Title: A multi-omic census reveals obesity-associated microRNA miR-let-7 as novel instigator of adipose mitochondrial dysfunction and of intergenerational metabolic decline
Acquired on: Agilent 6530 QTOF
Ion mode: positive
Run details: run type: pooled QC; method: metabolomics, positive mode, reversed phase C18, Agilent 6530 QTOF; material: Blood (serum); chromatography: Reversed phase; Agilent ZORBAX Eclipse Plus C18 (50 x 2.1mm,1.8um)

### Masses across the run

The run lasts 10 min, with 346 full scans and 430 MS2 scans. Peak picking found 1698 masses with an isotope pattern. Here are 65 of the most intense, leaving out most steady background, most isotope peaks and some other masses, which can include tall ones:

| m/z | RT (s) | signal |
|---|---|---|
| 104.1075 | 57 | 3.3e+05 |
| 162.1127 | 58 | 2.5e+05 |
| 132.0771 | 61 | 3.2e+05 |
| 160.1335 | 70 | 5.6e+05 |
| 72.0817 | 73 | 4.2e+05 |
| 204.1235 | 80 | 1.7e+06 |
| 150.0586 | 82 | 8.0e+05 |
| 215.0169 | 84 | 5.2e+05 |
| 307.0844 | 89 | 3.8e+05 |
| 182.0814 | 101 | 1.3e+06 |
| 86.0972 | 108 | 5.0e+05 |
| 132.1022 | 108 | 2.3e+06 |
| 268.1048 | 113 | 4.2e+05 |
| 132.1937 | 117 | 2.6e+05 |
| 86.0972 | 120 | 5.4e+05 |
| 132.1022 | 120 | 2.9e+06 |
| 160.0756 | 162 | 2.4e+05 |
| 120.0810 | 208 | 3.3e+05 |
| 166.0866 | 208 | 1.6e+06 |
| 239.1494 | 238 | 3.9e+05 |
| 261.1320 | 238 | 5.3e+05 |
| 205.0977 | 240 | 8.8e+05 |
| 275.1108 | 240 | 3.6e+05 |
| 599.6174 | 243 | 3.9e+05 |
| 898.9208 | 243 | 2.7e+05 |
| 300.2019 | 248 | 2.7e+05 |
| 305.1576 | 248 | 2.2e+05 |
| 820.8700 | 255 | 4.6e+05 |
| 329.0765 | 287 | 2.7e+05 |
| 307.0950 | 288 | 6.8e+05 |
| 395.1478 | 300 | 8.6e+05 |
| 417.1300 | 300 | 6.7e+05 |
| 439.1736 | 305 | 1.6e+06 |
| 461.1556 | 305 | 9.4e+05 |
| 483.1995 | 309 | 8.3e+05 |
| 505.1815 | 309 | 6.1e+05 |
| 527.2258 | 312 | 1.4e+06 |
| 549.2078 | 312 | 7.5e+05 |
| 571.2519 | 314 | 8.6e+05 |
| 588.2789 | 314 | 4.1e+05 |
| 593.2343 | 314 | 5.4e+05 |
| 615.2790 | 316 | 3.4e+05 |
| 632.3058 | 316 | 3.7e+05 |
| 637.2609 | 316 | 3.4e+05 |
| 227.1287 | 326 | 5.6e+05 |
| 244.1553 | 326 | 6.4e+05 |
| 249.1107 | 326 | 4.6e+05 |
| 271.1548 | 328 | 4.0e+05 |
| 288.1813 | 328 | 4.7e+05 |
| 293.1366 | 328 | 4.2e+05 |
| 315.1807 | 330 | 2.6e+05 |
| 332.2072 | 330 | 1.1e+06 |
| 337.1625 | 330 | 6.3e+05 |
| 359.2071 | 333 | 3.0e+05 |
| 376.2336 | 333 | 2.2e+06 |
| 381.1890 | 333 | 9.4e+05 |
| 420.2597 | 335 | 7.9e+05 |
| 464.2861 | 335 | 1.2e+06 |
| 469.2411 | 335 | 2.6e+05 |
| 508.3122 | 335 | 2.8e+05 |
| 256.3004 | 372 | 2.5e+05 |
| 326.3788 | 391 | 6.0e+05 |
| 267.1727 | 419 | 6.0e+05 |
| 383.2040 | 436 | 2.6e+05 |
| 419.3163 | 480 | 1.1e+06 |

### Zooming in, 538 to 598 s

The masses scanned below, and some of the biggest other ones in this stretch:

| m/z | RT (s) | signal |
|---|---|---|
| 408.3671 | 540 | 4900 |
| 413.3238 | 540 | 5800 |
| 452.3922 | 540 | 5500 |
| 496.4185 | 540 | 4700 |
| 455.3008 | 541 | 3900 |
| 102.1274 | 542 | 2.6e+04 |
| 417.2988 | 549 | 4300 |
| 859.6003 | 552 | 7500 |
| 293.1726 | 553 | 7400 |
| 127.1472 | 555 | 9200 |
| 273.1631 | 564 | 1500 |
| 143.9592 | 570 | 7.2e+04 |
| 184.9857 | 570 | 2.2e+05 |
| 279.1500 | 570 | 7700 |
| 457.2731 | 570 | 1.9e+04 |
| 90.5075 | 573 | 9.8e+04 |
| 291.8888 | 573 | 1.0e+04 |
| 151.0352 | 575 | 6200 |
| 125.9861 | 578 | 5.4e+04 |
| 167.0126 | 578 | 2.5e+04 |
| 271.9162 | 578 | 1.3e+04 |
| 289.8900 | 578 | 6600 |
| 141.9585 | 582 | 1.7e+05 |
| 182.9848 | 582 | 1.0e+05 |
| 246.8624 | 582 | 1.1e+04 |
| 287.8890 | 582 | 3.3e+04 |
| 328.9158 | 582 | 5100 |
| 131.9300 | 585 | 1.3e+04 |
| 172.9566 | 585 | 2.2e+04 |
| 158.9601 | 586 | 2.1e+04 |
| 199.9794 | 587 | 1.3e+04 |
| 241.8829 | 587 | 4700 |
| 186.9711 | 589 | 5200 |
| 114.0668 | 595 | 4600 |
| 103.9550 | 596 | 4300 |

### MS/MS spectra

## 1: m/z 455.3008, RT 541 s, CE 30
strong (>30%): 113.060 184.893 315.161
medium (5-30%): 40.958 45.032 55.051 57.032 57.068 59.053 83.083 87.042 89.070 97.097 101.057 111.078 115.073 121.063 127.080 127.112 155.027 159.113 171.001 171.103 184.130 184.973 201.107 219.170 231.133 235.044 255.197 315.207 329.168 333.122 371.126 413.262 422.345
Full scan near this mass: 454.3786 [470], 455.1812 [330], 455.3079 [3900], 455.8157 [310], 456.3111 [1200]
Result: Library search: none. Formula: undetermined. By mass alone: 89.070 C3H9N2O+, 45.032 C2H5O+.

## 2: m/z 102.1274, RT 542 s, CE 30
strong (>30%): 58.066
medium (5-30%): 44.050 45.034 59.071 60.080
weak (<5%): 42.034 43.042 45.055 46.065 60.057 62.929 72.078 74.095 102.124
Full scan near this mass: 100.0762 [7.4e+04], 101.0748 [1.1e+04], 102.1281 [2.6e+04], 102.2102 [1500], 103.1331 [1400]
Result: C6H16N+; most likely C6H15N as [M+H]+. No structure assigned. Likely class: Organonitrogen compounds.
Possible structures for C6H15N [M+H]+ (probability):
  Triethylamine, CCN(CC)CC: 0.38
  none of these: 0.62
Peaks:
  60.080 C3H10N+ (C3H6 lost)
  58.066 C3H8N+ (C3H8 lost)
  44.050 C2H6N+ (C4H10 lost)

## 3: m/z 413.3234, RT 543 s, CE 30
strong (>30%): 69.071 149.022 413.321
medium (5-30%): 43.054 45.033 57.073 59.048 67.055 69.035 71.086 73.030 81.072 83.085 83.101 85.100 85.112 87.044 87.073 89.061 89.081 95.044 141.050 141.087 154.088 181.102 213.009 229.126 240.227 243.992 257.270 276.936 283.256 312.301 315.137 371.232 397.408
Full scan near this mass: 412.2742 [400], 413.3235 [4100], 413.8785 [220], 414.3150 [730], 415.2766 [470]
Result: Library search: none. Formula: undetermined. By mass alone: 87.044 C4H7O2+, 83.085 C6H11+, 71.086 C5H11+, 69.071 C5H9+, 69.035 C4H5O+, 67.055 C5H7+, 59.048 C3H7O+, 45.033 C2H5O+, 43.054 C3H7+.

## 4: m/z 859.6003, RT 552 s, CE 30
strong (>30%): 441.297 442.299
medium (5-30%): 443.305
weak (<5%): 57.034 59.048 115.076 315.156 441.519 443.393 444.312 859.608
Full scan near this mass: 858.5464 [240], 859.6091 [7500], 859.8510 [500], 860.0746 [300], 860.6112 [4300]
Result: Ion formula C52H84NaO8+; adduct and structure open.

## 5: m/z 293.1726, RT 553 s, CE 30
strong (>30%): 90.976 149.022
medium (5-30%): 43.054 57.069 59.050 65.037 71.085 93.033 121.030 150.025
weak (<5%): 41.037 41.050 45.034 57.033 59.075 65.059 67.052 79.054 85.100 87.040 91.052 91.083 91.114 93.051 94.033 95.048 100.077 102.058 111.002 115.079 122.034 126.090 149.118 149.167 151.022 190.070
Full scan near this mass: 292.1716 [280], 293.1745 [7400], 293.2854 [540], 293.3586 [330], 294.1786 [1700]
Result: C17H25O4+; most likely C17H24O4 as [M+H]+. No structure assigned.
Possible structures for C17H24O4 [M+H]+ (probability):
  2-nonoxycarbonylbenzoic acid, CCCCCCCCCOC(=O)c1ccccc1C(=O)O: 0.07
  monoisononyl phthalate, CC(C)CCCCCCOC(=O)c1ccccc1C(=O)O: 0.05
  none of these: 0.88
Peaks:
  149.118 C7H17O3+
  149.022 C8H5O3+
  121.030 C7H5O2+
  93.033 C6H5O+
  71.085 C5H11+
  59.050 C3H7O+
  57.069 C4H9+
  43.054 C3H7+
  41.037 C3H5+

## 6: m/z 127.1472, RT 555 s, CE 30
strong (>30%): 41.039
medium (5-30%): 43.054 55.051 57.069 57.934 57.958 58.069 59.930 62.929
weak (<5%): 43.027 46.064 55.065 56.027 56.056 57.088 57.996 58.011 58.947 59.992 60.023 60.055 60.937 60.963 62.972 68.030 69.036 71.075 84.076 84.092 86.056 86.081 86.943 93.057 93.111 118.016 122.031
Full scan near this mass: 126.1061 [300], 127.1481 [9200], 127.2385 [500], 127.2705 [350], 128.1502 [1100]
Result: Ion formula C9H19+; adduct and structure open.
Peaks:
  57.069 C4H9+ (C5H10 lost)
  43.054 C3H7+ (C6H12 lost)
  41.039 C3H5+ (C6H14 lost)

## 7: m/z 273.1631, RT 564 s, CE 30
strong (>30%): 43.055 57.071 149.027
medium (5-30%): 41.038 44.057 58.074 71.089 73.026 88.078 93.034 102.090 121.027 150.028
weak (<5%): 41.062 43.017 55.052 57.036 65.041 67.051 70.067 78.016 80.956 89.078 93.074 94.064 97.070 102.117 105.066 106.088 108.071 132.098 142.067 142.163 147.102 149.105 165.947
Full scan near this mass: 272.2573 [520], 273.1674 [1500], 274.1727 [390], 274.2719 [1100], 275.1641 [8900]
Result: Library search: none. Formula: undetermined. By mass alone: 57.071 C4H9+, 43.055 C3H7+, 41.038 C3H5+.

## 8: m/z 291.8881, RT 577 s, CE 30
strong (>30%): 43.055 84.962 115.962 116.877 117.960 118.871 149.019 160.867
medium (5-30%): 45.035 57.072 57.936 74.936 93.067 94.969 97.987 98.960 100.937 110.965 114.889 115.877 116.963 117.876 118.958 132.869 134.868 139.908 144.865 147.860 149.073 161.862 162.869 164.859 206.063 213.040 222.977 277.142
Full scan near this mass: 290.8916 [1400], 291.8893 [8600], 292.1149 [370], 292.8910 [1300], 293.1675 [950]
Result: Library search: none. Formula: undetermined. By mass alone: 43.055 C3H7+.

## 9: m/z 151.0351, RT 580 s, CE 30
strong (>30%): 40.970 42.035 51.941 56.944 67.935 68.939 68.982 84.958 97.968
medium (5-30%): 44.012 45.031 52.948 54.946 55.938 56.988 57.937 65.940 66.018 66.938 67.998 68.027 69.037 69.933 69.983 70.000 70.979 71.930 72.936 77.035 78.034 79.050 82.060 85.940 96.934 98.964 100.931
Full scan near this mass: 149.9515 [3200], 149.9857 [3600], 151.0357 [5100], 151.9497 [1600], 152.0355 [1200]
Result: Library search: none. Formula: undetermined.

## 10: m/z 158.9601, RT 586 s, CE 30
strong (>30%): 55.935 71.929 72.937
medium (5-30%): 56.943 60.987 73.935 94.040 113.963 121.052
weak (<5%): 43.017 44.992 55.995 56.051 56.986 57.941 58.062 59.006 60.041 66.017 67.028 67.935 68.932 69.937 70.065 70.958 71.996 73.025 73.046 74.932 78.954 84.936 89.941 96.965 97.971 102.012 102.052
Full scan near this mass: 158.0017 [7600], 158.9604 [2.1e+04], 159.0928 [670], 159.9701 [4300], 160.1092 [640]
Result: Likely inorganic or metal-containing ion.

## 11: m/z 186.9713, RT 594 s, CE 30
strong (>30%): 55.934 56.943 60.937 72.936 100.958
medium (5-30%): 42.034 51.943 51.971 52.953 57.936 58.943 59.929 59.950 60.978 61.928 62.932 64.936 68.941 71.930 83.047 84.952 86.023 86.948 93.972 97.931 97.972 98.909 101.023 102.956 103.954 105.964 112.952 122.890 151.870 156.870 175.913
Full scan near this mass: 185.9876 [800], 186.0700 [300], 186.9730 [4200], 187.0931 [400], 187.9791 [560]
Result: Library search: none. Formula: undetermined.

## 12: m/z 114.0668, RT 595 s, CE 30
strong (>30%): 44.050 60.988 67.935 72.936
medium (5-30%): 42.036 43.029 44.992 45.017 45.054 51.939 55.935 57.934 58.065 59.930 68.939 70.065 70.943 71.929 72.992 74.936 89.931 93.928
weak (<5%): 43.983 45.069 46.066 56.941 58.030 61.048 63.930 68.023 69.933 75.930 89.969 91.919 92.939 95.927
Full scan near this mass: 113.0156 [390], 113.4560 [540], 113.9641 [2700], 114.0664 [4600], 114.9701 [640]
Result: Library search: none. Formula: undetermined. By mass alone: 70.065 C4H8N+, 58.065 C3H8N+, 44.050 C2H6N+. Possible markers: 70.065 (proline immonium).

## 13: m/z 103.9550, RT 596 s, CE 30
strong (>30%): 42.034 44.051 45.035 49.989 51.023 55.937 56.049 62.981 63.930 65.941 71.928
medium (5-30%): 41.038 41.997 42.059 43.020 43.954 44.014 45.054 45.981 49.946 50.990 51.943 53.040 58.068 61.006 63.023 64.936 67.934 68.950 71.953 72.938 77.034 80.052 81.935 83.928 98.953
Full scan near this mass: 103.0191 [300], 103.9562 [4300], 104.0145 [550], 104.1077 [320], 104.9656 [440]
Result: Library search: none. Formula: undetermined. Losses from the precursor: 2 H2O to 67.934.

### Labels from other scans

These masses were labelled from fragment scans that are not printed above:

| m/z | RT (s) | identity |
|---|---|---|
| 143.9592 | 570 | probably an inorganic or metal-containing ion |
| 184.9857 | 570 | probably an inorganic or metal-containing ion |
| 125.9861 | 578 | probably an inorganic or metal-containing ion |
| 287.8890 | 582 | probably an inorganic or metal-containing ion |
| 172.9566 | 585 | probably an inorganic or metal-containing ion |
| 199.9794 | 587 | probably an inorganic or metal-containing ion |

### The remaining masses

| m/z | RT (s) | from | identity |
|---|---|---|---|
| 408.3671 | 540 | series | probably an ethoxylated polymer, in a series with steps of C2H4O |
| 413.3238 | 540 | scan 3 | not assigned |
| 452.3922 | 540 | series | probably an ethoxylated polymer, in a series with steps of C2H4O |
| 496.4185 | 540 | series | probably an ethoxylated polymer, in a series with steps of C2H4O |
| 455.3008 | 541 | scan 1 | not assigned |
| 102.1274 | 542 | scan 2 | probably C6H15N [M+H]+ |
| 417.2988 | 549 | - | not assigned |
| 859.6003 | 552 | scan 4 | C52H84NaO8+ |
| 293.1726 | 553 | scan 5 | probably C17H24O4 [M+H]+ |
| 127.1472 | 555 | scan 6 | C9H19+ |
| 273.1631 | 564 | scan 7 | not assigned |
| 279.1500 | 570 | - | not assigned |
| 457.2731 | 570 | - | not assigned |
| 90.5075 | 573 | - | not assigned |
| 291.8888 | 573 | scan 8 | not assigned |
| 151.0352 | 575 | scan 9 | not assigned |
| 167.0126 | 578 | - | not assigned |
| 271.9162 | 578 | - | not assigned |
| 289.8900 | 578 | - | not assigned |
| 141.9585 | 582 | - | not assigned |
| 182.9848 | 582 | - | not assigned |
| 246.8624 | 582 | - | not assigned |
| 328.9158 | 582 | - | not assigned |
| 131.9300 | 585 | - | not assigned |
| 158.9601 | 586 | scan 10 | probably an inorganic or metal-containing ion |
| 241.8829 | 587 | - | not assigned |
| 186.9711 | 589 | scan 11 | not assigned |
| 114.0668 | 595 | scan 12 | not assigned |
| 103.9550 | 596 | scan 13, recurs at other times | not assigned (perhaps background, or a peak's tail) |